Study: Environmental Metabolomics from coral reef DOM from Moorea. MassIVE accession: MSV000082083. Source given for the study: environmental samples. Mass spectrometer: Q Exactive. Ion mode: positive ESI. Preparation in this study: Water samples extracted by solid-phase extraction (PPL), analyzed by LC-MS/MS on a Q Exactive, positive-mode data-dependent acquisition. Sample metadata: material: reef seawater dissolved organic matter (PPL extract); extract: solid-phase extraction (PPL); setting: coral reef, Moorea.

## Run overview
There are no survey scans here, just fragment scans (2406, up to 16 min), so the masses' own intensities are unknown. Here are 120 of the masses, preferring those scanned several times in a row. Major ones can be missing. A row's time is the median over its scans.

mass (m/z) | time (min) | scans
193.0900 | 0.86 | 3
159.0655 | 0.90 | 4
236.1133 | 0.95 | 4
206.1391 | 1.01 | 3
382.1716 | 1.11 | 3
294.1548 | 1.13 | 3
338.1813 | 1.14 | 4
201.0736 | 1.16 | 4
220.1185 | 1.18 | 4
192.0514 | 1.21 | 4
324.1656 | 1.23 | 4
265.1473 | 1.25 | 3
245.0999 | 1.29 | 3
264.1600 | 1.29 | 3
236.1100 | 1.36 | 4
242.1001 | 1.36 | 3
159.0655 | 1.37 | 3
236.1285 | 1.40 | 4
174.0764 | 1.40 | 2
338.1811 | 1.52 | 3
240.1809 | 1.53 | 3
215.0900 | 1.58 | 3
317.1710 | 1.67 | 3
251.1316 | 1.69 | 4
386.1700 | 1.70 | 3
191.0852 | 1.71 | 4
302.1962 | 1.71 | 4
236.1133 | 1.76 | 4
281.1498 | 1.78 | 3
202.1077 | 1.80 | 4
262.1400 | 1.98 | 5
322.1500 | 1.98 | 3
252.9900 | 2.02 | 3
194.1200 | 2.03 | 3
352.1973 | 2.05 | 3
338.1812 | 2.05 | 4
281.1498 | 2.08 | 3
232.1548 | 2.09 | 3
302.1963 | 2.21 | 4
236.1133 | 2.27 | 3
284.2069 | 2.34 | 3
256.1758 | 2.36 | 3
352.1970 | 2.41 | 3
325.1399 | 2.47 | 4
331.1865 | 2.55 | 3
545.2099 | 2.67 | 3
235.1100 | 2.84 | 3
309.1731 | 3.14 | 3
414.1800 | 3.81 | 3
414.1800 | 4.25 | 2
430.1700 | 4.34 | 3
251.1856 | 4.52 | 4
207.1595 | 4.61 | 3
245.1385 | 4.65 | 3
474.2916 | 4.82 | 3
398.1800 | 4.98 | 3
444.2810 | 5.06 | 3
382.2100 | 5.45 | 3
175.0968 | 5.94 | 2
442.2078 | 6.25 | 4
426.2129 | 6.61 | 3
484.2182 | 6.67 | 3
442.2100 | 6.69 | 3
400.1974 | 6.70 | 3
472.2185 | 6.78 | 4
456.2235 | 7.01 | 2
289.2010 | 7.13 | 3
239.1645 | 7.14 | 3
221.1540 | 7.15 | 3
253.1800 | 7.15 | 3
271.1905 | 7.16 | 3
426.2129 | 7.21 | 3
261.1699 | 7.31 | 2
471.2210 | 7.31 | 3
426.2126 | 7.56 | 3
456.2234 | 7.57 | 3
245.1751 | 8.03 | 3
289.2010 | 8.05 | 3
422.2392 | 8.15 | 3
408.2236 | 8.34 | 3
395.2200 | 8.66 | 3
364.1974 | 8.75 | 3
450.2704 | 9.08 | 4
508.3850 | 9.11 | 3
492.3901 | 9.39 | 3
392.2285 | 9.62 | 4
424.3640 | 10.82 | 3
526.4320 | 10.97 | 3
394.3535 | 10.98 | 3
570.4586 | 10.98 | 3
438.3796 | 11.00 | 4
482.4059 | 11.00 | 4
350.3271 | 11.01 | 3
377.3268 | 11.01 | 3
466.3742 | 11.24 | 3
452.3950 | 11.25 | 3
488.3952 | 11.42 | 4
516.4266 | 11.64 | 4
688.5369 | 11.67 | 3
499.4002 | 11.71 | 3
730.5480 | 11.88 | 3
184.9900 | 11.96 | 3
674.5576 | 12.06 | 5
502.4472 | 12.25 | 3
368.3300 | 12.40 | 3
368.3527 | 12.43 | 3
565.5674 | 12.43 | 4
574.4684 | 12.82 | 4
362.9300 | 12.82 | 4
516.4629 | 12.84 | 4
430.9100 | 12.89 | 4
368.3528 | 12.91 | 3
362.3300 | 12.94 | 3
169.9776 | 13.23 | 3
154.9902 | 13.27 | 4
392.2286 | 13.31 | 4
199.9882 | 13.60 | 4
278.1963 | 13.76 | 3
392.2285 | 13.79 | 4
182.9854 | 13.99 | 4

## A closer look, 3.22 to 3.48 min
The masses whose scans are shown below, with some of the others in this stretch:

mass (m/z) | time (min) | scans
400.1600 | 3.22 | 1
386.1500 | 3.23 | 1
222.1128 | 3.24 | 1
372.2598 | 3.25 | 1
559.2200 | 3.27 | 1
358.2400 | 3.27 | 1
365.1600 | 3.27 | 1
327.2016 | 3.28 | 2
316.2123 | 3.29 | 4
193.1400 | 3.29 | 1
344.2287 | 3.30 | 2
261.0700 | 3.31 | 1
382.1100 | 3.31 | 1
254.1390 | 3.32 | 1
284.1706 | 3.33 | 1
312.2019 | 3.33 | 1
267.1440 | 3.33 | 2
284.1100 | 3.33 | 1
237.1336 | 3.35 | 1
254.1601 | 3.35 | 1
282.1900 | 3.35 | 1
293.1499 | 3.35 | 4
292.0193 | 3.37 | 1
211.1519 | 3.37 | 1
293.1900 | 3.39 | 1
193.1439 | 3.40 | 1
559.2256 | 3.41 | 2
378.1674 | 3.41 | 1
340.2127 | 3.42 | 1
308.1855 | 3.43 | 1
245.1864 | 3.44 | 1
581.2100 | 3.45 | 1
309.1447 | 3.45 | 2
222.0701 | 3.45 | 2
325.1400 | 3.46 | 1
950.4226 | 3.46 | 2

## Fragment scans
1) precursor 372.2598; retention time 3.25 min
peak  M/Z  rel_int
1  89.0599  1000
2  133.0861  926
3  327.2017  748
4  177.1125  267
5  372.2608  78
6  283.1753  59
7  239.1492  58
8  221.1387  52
Ion C16H38NO8+, likely [M+NH4]+ of C16H34O8; structure open.
Ranked candidates for C16H34O8 [M+NH4]+:
- CCOCCOCCOCCOCCOCCOCCOCCO: 0.20
- something else: 0.80

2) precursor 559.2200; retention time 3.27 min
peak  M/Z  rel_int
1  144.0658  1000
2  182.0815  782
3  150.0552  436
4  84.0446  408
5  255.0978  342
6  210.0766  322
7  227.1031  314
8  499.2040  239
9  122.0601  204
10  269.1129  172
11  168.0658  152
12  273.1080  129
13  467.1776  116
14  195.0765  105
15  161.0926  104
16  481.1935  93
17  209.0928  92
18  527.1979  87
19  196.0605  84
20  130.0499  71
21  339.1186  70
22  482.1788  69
By mass alone: 168.0658 C8H10NO3+, 161.0926 C6H13N2O3+, 144.0658 C6H10NO3+, 122.0601 C7H8NO+, 84.0446 C4H6NO+. Possible markers: 84.0446 (glutamate or glutamine fragment). Formula candidates: C30H31N4O7+, score 0.12.

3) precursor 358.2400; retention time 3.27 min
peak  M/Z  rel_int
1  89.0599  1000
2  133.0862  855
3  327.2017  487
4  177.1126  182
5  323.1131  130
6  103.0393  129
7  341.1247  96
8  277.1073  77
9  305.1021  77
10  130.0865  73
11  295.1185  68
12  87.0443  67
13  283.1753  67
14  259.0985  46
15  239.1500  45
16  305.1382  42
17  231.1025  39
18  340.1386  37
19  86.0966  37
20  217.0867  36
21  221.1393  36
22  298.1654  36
By mass alone: 133.0862 C6H13O3+, 130.0865 C6H12NO2+, 103.0393 C4H7O3+, 89.0599 C4H9O2+, 87.0443 C4H7O2+. Possible markers: 133.0862 (polyethylene glycol unit), 89.0599 (polyethylene glycol unit).

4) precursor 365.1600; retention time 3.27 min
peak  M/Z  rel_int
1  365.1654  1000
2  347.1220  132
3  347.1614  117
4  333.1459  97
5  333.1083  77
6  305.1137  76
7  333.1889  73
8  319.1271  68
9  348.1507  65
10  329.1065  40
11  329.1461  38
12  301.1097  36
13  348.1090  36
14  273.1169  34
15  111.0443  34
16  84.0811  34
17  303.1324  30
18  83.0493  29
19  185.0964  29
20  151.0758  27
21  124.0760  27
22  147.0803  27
Probably not a sample metabolite as such: calcium adduct ion, CaC17H29N2O2S+.

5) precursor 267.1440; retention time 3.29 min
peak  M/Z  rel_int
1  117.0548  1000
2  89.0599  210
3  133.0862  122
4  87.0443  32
Ion C11H23O7+, likely [M+H]+ of C11H22O7; structure open. Class: Carboxylic acids and derivatives.
Ranked candidates for C11H22O7 [M+H]+:
- COC(=O)COCCOCCOCCOCCO: 0.37
- something else: 0.63

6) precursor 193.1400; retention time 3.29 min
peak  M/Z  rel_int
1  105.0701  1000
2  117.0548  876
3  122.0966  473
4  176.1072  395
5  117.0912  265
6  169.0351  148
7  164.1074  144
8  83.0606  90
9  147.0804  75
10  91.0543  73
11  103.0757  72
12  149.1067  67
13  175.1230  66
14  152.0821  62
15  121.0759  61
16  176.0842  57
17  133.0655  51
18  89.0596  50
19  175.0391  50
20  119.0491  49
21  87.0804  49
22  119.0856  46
Unassigned.

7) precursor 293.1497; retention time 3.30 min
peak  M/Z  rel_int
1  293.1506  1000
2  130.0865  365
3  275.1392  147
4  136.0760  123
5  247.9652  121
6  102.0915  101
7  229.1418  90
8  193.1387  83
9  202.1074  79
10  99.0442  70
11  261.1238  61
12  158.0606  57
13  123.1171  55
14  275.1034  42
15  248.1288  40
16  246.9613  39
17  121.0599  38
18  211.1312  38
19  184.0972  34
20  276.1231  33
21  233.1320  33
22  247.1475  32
Losses from the precursor: H2O to 275.1392, CH4O to 261.1238, CH3NO to 248.1288. Ion formula C15H21N2O4+; adduct and structure open. This scan alone may not settle the call.

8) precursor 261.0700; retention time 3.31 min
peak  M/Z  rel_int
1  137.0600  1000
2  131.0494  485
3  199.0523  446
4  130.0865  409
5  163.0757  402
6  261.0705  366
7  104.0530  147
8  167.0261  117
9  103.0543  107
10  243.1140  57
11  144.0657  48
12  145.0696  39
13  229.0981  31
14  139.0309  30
By mass alone: 130.0865 C6H12NO2+, 103.0543 C8H7+.

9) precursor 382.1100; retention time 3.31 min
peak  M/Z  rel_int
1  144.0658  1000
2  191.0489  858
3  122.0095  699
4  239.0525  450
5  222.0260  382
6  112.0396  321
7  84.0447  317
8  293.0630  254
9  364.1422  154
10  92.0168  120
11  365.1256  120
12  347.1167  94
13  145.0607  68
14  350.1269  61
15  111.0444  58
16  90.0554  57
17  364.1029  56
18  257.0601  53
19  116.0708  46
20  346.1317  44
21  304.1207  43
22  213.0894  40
Ion C13H24N3O6S2+, likely [M+H]+ of C13H23N3O6S2; structure open. Class: Carboxylic acids and derivatives.

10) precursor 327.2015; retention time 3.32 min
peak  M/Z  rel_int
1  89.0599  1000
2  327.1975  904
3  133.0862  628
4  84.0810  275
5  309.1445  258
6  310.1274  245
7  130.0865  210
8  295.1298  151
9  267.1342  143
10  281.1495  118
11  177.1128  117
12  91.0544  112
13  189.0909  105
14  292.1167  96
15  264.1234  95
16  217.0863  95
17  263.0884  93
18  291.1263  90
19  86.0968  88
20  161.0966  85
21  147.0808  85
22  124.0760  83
By mass alone: 133.0862 C6H13O3+, 130.0865 C6H12NO2+, 91.0544 C7H7+, 89.0599 C4H9O2+, 84.0810 C5H10N+. Possible markers: 133.0862 (polyethylene glycol unit), 89.0599 (polyethylene glycol unit), 84.0810 (lysine or pipecolate immonium).

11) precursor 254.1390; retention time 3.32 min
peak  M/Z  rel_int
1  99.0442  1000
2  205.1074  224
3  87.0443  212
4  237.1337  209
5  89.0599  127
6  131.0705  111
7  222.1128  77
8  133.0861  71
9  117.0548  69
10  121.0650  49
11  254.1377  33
Ion formula C13H20NO4+; adduct and structure open.

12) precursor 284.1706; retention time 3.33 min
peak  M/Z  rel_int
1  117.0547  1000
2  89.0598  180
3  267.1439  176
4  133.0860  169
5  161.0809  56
Elutes with scan 5, and the two masses fit one molecule, C11H22O7, as [M+H]+ there and [M+NH4]+ here. Losses from the precursor: NH3 to 267.1439. [M+NH4]+ of C11H22O7; best candidate, uncertain: COC(=O)COCCOCCOCCOCCO. Class: Carboxylic acids and derivatives.
Ranked candidates for C11H22O7 [M+NH4]+:
- COC(=O)COCCOCCOCCOCCO: 0.69
- something else: 0.31

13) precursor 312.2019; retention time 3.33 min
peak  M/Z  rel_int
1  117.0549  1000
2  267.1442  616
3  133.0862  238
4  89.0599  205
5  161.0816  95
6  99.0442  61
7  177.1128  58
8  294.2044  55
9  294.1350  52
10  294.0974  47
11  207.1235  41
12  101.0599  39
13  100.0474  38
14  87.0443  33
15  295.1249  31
Losses from the precursor: C2H7N to 267.1442. Ion C13H30NO7+, likely [M+NH4]+ of C13H26O7; structure open.

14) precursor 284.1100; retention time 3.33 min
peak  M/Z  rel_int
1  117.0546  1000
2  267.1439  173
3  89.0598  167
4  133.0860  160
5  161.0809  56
By mass alone: 133.0860 C6H13O3+, 117.0546 C5H9O3+, 89.0598 C4H9O2+. Possible markers: 133.0860 (polyethylene glycol unit), 89.0598 (polyethylene glycol unit). Formula candidates: C9H22N3O3S2+, score 0.08.

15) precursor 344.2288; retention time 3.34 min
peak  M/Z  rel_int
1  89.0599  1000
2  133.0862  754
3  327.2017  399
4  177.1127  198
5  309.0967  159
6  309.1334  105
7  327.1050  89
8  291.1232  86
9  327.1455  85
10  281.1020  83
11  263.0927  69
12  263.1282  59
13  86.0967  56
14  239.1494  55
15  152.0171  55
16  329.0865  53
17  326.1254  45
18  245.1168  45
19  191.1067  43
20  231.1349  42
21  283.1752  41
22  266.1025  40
Losses from the precursor: NH3 to 327.2017. Likely heptaethylene glycol, OCCOCCOCCOCCOCCOCCOCCO or a close isomer (C14H30O8, [M+NH4]+).
Ranked candidates for C14H30O8 [M+NH4]+:
- heptaethylene glycol, OCCOCCOCCOCCOCCOCCOCCO: 0.14
- something else: 0.86

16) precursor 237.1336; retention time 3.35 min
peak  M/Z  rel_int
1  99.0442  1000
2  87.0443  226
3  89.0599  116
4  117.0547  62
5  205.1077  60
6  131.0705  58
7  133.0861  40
Ion formula C10H21O6+; adduct and structure open. Class: Carboxylic acids and derivatives.

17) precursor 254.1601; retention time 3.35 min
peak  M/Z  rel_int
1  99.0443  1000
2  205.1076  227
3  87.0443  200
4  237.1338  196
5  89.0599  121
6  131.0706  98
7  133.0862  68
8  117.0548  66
Ion formula C10H24NO6+; adduct and structure open.

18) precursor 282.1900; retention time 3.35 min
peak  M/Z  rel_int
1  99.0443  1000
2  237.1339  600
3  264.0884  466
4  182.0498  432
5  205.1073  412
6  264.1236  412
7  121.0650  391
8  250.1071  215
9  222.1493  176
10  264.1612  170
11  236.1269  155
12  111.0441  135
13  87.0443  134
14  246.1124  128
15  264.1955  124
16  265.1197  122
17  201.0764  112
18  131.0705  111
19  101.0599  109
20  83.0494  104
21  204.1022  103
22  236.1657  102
By mass alone: 121.0650 C8H9O+, 83.0494 C5H7O+.

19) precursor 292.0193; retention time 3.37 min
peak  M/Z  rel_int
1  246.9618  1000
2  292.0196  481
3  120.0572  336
Losses from the precursor: C2H7N to 246.9618. Formula candidates: C7H12NNaO8P+, score 0.49; C14H11ClNO2S+, score 0.14.

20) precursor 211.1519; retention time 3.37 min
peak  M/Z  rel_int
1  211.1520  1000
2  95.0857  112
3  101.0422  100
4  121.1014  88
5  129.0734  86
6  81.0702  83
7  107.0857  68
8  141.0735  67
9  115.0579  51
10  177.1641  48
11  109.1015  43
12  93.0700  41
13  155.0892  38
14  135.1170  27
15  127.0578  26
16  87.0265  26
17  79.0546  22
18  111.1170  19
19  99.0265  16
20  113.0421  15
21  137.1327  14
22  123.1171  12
Ion formula C13H23S+; adduct and structure open.

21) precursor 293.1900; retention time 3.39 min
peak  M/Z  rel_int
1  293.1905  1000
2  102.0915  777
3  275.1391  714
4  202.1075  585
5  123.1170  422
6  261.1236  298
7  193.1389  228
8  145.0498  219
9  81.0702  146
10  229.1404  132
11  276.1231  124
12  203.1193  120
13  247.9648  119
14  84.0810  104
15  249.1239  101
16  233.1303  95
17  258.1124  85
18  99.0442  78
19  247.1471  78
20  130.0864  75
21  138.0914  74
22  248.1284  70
Losses from the precursor: C2H6O to 247.1471. By mass alone: 130.0864 C6H12NO2+, 123.1170 C9H15+, 102.0915 C5H12NO+, 84.0810 C5H10N+, 81.0702 C6H9+.

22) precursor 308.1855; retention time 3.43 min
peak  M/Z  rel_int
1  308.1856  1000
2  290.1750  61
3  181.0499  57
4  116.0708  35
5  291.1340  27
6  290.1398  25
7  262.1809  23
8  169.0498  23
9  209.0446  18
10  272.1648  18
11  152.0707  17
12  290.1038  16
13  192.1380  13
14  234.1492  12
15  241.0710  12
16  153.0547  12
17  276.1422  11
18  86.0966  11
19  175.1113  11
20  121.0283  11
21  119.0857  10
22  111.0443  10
Ion formula probably C17H26NO4+.

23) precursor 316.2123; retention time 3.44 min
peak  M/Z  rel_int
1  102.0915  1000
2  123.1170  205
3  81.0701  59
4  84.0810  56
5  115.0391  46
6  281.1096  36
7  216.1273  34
Ion C16H30NO5+, likely [M+H]+ of C16H29NO5; structure open. Class: Fatty Acyls.
Ranked candidates for C16H29NO5 [M+H]+:
- COC(=O)CCC(=O)OCCN1C(C)(C)CC(O)CC1(C)C: 0.11
- CC1(C)CC(OC(=O)CCCC(=O)O)CC(C)(C)N1CCO (in silico): 0.03
- COC(=O)CCC(=O)OC1CC(C)(C)N(CCO)C(C)(C)C1 (in silico): 0.03
- something else: 0.83

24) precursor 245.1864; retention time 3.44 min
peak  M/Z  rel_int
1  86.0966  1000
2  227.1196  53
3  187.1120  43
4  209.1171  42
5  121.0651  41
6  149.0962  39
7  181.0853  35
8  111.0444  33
Ion C12H25N2O3+, likely [M+H]+ of C12H24N2O3; structure open. Class: Carboxylic acids and derivatives.
Ranked candidates for C12H24N2O3 [M+H]+:
- Leucylleucine, CC(C)CC(N)C(=O)NC(CC(C)C)C(=O)O: 0.28
- H-Leu-Ile-OH, CCC(C)C(NC(=O)C(N)CC(C)C)C(=O)O: 0.04
- something else: 0.68

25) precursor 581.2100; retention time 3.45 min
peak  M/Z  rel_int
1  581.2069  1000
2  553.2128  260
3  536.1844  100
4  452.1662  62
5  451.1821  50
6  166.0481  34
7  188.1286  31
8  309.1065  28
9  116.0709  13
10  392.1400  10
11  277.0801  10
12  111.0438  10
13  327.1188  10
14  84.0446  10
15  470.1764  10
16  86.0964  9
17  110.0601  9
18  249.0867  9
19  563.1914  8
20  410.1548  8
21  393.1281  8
Losses from the precursor: C5H7NO3 to 452.1662. Ion C23H34N4NaO12+, likely [M+Na]+ of C23H34N4O12; structure open. This ion alone may not settle the call.

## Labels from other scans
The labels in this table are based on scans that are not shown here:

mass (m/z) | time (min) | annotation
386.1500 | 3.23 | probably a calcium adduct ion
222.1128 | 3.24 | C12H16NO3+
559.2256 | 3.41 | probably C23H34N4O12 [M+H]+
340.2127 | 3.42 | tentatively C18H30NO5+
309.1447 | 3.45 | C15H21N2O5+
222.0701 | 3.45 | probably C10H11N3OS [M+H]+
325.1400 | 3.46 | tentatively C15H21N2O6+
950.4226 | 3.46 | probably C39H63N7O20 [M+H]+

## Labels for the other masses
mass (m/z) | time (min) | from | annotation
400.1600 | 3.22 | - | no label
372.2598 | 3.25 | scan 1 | probably C16H34O8 [M+NH4]+, in a PEG-type series, so probably a contaminant
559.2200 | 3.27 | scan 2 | no label
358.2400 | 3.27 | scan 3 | no label
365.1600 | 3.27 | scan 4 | probably a calcium adduct ion
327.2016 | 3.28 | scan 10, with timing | probably [M+H]+ of the molecule that gives 344.2287 (likely heptaethylene glycol or an isomer), usually a lab contaminant
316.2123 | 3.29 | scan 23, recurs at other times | probably C16H29NO5 [M+H]+ (perhaps background, or a peak's tail)
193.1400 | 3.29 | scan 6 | no label
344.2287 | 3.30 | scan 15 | likely heptaethylene glycol or an isomer, C14H30O8 [M+NH4]+, usually a lab contaminant
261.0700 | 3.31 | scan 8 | no label
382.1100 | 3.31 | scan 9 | probably C13H23N3O6S2 [M+H]+
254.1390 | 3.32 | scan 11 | C13H20NO4+
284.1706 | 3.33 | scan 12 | tentatively COC(=O)COCCOCCOCCOCCO, C11H22O7 [M+NH4]+, usually a lab contaminant
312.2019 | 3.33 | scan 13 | probably C13H26O7 [M+NH4]+, in a PEG-type series, so probably a contaminant
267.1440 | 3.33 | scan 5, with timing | probably [M+H]+ of the molecule that gives 284.1706 (tentatively COC(=O)COCCOCCOCCOCCO), usually a lab contaminant
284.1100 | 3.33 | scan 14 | no label
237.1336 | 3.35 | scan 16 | C10H21O6+
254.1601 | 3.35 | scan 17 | C10H24NO6+
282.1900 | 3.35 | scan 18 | no label
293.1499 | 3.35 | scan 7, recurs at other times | probably C15H21N2O4+ (perhaps background, or a peak's tail)
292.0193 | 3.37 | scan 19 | no label
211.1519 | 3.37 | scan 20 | C13H23S+
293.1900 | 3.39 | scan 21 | no label
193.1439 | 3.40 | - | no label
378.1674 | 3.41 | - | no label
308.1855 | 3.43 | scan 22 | tentatively C17H26NO4+
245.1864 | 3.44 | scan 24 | probably C12H24N2O3 [M+H]+
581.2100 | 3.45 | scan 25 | probably C23H34N4O12 [M+Na]+

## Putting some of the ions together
- At 3.30 min, 2 masses probably come from one molecule, likely heptaethylene glycol or an isomer (C14H30O8), usually a lab contaminant: 344.2287 [M+NH4]+ and 327.2016 [M+H]+.
- At 3.33 min, 2 masses probably come from one molecule, tentatively COC(=O)COCCOCCOCCOCCO (C11H22O7), usually a lab contaminant: 284.1706 [M+NH4]+ and 267.1440 [M+H]+.